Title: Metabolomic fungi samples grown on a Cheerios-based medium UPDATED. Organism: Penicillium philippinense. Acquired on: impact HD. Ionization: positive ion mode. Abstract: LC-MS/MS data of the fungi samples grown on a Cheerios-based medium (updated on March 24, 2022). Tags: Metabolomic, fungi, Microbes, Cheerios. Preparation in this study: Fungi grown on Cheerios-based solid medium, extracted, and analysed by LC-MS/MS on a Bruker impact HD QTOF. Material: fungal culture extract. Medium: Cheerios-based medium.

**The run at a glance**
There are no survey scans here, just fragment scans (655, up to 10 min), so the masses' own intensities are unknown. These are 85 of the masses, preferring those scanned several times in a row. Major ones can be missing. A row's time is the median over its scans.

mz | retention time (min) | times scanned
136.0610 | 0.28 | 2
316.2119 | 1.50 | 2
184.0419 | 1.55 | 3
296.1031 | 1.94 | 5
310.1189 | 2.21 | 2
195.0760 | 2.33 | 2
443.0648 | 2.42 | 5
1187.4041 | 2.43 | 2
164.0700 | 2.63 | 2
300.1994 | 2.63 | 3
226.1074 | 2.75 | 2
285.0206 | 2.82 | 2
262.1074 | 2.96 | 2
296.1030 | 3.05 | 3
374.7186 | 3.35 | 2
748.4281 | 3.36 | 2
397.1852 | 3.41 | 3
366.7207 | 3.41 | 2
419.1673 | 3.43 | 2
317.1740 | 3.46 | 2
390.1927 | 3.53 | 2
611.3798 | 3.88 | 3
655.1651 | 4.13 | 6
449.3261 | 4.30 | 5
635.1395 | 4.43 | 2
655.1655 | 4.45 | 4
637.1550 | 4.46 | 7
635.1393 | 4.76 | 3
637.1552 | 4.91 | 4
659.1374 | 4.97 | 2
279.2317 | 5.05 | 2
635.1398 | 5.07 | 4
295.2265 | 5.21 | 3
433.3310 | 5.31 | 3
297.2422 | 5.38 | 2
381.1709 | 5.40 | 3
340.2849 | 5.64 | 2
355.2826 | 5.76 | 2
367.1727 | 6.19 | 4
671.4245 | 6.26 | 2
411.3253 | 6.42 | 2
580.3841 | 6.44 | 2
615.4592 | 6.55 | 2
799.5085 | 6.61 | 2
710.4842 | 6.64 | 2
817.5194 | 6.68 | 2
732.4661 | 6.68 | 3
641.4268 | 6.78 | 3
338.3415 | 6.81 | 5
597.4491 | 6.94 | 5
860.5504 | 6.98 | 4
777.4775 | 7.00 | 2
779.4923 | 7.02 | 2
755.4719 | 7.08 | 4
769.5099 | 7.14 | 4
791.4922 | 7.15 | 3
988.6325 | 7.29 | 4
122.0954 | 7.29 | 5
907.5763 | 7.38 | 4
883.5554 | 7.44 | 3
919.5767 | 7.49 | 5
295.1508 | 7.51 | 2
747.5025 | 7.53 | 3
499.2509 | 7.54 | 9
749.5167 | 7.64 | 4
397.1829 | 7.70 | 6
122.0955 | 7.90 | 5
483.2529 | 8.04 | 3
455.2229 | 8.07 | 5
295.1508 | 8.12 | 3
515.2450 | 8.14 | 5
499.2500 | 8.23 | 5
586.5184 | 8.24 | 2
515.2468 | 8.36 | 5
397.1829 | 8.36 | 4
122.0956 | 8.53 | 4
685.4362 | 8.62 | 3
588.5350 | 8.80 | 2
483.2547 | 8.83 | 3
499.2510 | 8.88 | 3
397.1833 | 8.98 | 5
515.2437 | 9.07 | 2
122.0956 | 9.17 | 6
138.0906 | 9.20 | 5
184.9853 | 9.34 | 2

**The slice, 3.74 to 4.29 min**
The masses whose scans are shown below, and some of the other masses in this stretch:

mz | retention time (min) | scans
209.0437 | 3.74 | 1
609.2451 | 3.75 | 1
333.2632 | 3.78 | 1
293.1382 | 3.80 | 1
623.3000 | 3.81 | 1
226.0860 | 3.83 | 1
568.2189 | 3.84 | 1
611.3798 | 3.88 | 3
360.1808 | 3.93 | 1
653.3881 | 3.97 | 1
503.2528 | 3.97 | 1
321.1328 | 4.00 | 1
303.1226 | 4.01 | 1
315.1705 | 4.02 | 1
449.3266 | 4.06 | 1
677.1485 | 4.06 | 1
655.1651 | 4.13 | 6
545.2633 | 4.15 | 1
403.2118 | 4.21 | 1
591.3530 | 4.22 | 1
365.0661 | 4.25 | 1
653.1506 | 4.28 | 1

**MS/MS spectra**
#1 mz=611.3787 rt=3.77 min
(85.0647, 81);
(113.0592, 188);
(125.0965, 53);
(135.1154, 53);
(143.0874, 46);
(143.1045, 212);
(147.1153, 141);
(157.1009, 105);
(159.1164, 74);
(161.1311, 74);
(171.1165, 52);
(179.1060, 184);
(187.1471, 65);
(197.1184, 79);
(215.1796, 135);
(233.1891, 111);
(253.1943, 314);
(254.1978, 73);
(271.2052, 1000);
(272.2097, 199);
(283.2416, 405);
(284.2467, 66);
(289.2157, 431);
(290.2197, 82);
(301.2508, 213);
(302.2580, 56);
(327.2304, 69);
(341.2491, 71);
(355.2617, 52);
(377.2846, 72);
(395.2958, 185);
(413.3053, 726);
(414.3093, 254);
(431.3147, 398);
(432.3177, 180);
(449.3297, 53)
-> C33H55O10+; most likely C33H54O10 as [M+H]+. No structure assigned.
Annotated peaks: 85.0647 C5H9O+; 113.0592 C6H9O2+; 135.1154 C10H15+; 147.1153 C11H15+; 157.1009 C12H13+; 159.1164 C12H15+; 161.1311 C12H17+; 171.1165 C13H15+; 179.1060 C11H15O2+; 187.1471 C14H19+; 233.1891 C16H25O+; 253.1943 C19H25+; 271.2052 C19H27O+; 283.2416 C21H31+; 289.2157 C19H29O2+; 301.2508 C21H33O+; 327.2304 C22H31O2+; 355.2617 C24H35O2+; 395.2958 C20H43O7+; 431.3147 C27H43O4+

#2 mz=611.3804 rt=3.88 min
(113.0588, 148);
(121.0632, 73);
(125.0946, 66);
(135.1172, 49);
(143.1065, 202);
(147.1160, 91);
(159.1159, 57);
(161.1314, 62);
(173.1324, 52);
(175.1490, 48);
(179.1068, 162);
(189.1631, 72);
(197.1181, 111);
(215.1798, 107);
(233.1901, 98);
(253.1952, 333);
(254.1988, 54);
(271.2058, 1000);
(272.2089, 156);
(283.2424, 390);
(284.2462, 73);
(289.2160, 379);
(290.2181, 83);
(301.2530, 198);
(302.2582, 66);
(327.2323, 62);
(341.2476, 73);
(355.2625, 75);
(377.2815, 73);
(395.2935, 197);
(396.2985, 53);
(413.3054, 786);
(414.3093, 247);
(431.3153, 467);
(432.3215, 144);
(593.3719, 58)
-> C33H55O10+; most likely C33H54O10 as [M+H]+. No structure assigned.

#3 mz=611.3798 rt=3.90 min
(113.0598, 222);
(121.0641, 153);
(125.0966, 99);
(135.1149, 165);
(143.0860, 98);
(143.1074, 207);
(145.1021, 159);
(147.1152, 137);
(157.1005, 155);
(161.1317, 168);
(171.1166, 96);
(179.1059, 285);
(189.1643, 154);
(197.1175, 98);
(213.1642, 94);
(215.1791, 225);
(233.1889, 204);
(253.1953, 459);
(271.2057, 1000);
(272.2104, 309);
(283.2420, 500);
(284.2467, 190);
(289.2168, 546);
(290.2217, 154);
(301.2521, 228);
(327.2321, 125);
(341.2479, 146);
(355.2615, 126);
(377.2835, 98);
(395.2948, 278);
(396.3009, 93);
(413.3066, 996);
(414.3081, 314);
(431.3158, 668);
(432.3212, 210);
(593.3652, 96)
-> C33H55O10+; most likely C33H54O10 as [M+H]+. No structure assigned.

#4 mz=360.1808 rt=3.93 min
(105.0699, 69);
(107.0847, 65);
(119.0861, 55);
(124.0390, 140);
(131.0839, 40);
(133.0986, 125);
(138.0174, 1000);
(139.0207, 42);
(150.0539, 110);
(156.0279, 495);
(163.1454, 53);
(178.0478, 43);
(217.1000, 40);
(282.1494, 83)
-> Ion formula probably C20H26NO5+.
Annotated peaks: 105.0699 C8H9+; 107.0847 C8H11+; 124.0390 C6H6NO2+; 131.0839 C10H11+; 138.0174 C6H4NO3+; 150.0539 C8H8NO2+; 156.0279 C6H6NO4+; 217.1000 C17H13+

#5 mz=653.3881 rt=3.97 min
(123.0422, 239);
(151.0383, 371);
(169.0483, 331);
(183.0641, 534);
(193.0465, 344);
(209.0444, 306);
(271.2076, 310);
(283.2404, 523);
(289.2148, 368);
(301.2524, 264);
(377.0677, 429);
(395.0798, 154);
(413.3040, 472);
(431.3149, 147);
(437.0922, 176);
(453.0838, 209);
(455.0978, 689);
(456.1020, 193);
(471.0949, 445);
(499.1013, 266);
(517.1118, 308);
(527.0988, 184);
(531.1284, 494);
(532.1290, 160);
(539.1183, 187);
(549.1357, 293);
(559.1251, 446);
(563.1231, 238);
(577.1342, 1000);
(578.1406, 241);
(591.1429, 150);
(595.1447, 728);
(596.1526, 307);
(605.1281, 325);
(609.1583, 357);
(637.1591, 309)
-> Ion formula probably C35H57O11+. Much of the strong signal is not assigned to this ion.

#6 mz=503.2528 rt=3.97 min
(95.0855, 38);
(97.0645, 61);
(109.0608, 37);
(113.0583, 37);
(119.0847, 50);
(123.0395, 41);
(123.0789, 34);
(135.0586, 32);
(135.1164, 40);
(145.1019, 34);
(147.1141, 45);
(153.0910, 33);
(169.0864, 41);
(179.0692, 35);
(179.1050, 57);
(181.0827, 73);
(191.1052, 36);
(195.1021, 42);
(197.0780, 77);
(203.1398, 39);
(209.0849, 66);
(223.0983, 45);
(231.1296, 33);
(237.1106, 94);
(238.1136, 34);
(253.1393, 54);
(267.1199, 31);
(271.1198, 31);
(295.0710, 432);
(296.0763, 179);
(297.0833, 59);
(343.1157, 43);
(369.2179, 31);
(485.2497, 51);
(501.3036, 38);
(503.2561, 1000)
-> By mass alone: 135.1164 C10H15+, 119.0847 C9H11+, 97.0645 C6H9O+, 95.0855 C7H11+.

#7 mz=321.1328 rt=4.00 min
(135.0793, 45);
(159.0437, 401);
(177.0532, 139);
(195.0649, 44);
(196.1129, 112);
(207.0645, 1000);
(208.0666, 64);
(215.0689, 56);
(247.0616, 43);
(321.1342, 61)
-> [M+H]+ of C17H20O6, probably mycophenolic acid, COc1c(C)c2c(c(O)c1CC=C(C)CCC(=O)O)C(=O)OC2. Class: Isocoumarans.
Annotated peaks: 135.0793 C9H11O+; 159.0437 C10H7O2+; 177.0532 C10H9O3+; 195.0649 C10H11O4+; 207.0645 C11H11O4+; 215.0689 C13H11O3+; 321.1342 C17H21O6+ precursor
Ranked candidates for C17H20O6 [M+H]+: mycophenolic acid, COc1c(C)c2c(c(O)c1CC=C(C)CCC(=O)O)C(=O)OC2 0.80; none of these 0.20

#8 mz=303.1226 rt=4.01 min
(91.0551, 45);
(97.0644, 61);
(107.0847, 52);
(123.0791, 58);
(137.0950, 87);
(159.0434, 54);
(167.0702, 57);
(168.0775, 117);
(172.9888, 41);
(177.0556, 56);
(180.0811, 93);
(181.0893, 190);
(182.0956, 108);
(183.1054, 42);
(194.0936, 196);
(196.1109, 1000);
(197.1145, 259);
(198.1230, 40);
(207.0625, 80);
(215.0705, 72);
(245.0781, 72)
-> The ion is C17H19O5+. A better scan would help confirm this.

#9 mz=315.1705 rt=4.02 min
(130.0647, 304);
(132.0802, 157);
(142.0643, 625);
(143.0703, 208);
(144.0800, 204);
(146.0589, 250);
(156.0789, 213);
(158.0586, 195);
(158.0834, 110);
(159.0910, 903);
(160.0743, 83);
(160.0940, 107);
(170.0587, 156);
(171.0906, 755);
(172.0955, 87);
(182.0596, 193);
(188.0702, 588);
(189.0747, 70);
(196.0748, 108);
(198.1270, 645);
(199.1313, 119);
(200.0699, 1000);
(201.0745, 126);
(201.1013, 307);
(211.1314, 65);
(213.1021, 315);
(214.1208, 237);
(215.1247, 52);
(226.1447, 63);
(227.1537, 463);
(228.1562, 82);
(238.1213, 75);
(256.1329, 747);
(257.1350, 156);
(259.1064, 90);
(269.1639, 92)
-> C18H23N2O3+; most likely C18H22N2O3 as [M+H]+. No structure assigned.
Annotated peaks: 130.0647 C9H8N+; 132.0802 C9H10N+; 142.0643 C10H8N+; 144.0800 C10H10N+; 146.0589 C9H8NO+; 156.0789 C11H10N+; 158.0586 C10H8NO+; 158.0834 C10H10N2+•; 159.0910 C10H11N2+; 160.0743 C10H10NO+; 170.0587 C11H8NO+; 171.0906 C11H11N2+; 182.0596 C12H8NO+; 188.0702 C11H10NO2+; 196.0748 C13H10NO+; 198.1270 C14H16N+; 200.0699 C12H10NO2+; 201.1013 C12H13N2O+; 211.1314 C12H19O3+; 213.1021 C13H13N2O+; 214.1208 C14H16NO+; 227.1537 C15H19N2+ (C3H4O3 lost); 238.1213 C16H16NO+ (C2H7NO2 lost); 256.1329 C16H18NO2+ (C2H5NO lost); 259.1064 C14H15N2O3+ (C4H8 lost); 269.1639 C17H21N2O+ (CH2O2 lost)

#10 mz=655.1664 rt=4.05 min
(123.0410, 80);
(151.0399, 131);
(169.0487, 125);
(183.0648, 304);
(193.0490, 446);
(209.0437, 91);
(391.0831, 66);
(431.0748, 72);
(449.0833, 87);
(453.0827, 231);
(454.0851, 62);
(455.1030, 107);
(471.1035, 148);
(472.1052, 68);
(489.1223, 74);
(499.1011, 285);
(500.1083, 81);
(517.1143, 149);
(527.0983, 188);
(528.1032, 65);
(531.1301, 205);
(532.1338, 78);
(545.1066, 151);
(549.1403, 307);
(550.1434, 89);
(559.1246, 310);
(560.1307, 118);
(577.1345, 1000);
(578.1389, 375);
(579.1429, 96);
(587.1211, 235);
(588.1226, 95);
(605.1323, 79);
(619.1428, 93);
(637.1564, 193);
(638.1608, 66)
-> C32H31O15+; most likely C32H30O15 as [M+H]+. No structure assigned.

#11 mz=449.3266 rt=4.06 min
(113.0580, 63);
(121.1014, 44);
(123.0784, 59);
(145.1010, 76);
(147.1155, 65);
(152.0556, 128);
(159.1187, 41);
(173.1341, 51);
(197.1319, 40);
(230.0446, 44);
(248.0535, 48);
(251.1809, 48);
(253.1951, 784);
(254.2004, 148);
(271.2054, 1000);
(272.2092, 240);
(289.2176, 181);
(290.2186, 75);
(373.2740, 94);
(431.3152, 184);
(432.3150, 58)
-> The ion is C27H45O5+. A better scan would help confirm this.

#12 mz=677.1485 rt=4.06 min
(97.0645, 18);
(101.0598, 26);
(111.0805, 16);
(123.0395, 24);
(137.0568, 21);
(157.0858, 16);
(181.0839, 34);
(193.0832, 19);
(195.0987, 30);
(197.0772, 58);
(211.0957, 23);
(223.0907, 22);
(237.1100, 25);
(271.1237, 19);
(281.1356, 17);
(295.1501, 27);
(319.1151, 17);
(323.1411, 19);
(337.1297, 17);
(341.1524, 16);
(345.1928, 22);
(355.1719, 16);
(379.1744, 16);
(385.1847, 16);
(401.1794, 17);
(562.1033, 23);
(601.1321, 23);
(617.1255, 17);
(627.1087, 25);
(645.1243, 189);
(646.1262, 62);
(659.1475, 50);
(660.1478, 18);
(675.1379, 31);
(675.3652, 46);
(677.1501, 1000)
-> Appears at about the same time as scan 10, and the two masses fit one molecule, C32H30O15, as [M+H]+ there and [M+Na]+ here. From this scan alone: By mass alone: 157.0858 C8H13O3+, 111.0805 C7H11O+, 101.0598 C5H9O2+, 97.0645 C6H9O+.

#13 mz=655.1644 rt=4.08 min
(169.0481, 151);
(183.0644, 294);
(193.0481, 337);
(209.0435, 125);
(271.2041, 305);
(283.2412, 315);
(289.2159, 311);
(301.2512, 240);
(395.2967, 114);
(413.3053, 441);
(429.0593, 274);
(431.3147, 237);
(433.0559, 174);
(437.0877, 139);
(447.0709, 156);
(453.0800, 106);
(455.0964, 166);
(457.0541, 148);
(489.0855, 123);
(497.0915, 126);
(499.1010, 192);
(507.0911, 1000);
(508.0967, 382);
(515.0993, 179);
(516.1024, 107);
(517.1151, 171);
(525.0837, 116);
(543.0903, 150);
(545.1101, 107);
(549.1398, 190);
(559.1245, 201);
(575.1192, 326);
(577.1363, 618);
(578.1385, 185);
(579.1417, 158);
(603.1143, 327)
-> The ion is C32H31O15+. A better scan would help confirm this.

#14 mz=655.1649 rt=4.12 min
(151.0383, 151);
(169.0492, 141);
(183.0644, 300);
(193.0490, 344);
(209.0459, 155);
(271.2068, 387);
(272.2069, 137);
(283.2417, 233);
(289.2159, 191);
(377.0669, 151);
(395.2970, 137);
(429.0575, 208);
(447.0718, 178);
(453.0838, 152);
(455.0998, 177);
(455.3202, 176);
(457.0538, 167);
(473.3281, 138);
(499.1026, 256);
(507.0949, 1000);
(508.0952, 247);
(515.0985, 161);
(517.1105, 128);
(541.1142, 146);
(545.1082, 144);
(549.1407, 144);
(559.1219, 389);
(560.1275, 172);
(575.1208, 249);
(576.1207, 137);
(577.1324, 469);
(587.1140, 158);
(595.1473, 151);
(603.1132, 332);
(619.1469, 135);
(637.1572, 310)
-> C32H31O15+; most likely C32H30O15 as [M+H]+. No structure assigned.
Annotated peaks: 151.0383 C8H7O3+; 169.0492 C8H9O4+; 183.0644 C9H11O4+; 193.0490 C10H9O4+; 429.0575 C24H13O8+; 447.0718 C17H19O14+; 453.0838 C16H21O15+; 455.0998 C16H23O15+; 499.1026 C21H23O14+; 508.0952 C26H20O11+•; 515.0985 C21H23O15+; 517.1105 C28H21O10+; 541.1142 C23H25O15+; 559.1219 C30H23O11+; 576.1207 C30H24O12+•; 577.1324 C30H25O12+ (C2H6O3 lost); 587.1140 C31H23O12+

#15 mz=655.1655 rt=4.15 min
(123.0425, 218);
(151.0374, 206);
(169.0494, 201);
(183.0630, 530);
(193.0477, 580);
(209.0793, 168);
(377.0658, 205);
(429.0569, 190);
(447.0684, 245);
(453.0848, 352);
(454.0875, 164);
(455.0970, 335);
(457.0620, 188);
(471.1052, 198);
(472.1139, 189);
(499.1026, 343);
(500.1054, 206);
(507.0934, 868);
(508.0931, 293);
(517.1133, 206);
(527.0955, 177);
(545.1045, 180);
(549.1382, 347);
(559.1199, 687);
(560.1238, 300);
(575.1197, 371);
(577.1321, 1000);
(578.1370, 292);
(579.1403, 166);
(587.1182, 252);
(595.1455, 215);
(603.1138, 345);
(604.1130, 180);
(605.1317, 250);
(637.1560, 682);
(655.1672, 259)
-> C32H31O15+; most likely C32H30O15 as [M+H]+. No structure assigned.
Annotated peaks: 151.0374 C8H7O3+; 169.0494 C8H9O4+; 193.0477 C10H9O4+; 209.0793 C11H13O4+; 429.0569 C24H13O8+; 447.0684 C24H15O9+; 453.0848 C16H21O15+; 455.0970 C23H19O10+; 471.1052 C27H19O8+; 472.1139 C27H20O8+•; 499.1026 C21H23O14+; 500.1054 C28H20O9+•; 517.1133 C21H25O15+; 527.0955 C29H19O10+; 545.1045 C29H21O11+; 549.1382 C29H25O11+; 559.1199 C30H23O11+; 577.1321 C30H25O12+ (C2H6O3 lost); 587.1182 C31H23O12+; 655.1672 C32H31O15+ precursor

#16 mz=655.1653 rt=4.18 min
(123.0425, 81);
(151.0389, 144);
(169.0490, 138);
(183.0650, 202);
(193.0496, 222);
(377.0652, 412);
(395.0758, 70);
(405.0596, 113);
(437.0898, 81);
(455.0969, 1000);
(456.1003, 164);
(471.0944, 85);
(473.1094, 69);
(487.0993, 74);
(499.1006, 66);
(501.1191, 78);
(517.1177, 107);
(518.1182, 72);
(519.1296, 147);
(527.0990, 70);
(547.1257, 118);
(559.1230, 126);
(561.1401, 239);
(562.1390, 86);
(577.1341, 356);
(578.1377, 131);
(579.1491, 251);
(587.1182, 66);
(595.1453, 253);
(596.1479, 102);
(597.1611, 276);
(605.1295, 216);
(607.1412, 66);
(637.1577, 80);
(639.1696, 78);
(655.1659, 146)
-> The ion is C32H31O15+. Class: Benzopyrans.
Annotated peaks: 151.0389 C8H7O3+; 169.0490 C8H9O4+; 183.0650 C9H11O4+; 377.0652 C21H13O7+; 395.0758 C21H15O8+; 405.0596 C22H13O8+; 437.0898 C16H21O14+; 455.0969 C23H19O10+; 487.0993 C27H19O9+; 501.1191 C21H25O14+; 517.1177 C21H25O15+; 527.0990 C22H23O15+; 559.1230 C30H23O11+; 579.1491 C30H27O12+ (C2H4O3 lost); 587.1182 C31H23O12+; 607.1412 C31H27O13+ (CH4O2 lost); 655.1659 C32H31O15+ precursor

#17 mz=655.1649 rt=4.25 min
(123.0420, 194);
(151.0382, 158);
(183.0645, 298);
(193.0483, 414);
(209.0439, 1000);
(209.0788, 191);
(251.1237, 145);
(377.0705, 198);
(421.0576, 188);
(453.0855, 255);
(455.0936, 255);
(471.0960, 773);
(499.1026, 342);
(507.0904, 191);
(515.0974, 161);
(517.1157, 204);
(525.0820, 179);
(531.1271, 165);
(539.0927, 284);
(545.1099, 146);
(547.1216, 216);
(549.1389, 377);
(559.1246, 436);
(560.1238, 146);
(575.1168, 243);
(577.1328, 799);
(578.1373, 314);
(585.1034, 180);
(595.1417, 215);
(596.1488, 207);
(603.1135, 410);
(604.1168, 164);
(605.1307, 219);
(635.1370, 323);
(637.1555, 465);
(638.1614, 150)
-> C32H31O15+; most likely C32H30O15 as [M+H]+. No structure assigned.
Annotated peaks: 151.0382 C8H7O3+; 183.0645 C9H11O4+; 193.0483 C10H9O4+; 209.0439 C10H9O5+; 209.0788 C11H13O4+; 377.0705 C14H17O12+; 421.0576 C15H17O14+; 453.0855 C16H21O15+; 455.0936 C23H19O10+; 499.1026 C21H23O14+; 507.0904 C26H19O11+; 515.0974 C21H23O15+; 517.1157 C21H25O15+; 525.0820 C22H21O15+; 531.1271 C29H23O10+; 539.0927 C30H19O10+; 547.1216 C29H23O11+; 549.1389 C29H25O11+; 575.1168 C30H23O12+; 577.1328 C30H25O12+ (C2H6O3 lost); 595.1417 C30H27O13+ (C2H4O2 lost); 596.1488 C30H28O13+•

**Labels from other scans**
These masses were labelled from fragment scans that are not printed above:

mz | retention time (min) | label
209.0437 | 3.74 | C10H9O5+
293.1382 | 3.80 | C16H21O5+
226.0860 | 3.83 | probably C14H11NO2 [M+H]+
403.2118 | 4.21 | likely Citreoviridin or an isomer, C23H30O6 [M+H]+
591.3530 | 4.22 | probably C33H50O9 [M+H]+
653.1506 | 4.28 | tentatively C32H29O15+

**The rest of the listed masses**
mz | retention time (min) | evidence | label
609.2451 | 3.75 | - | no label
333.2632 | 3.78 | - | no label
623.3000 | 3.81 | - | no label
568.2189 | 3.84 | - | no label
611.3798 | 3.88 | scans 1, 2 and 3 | probably C33H54O10 [M+H]+
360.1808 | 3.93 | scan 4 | tentatively C20H26NO5+
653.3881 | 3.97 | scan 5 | tentatively C35H57O11+ (the spectrum may be mixed)
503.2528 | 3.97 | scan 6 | no label
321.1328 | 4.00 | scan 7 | likely mycophenolic acid, C17H20O6 [M+H]+
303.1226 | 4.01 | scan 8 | probably C17H19O5+
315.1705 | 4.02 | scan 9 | probably C18H22N2O3 [M+H]+
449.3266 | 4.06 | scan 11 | probably C27H45O5+
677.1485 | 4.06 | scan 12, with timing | probably [M+Na]+ of the molecule that gives 655.1651 (C32H30O15)
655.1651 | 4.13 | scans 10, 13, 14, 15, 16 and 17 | probably C32H30O15 [M+H]+
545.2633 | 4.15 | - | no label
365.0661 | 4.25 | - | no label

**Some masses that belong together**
- At 4.13 min, 2 masses probably come from one molecule, C32H30O15: 655.1651 [M+H]+ and 677.1485 [M+Na]+.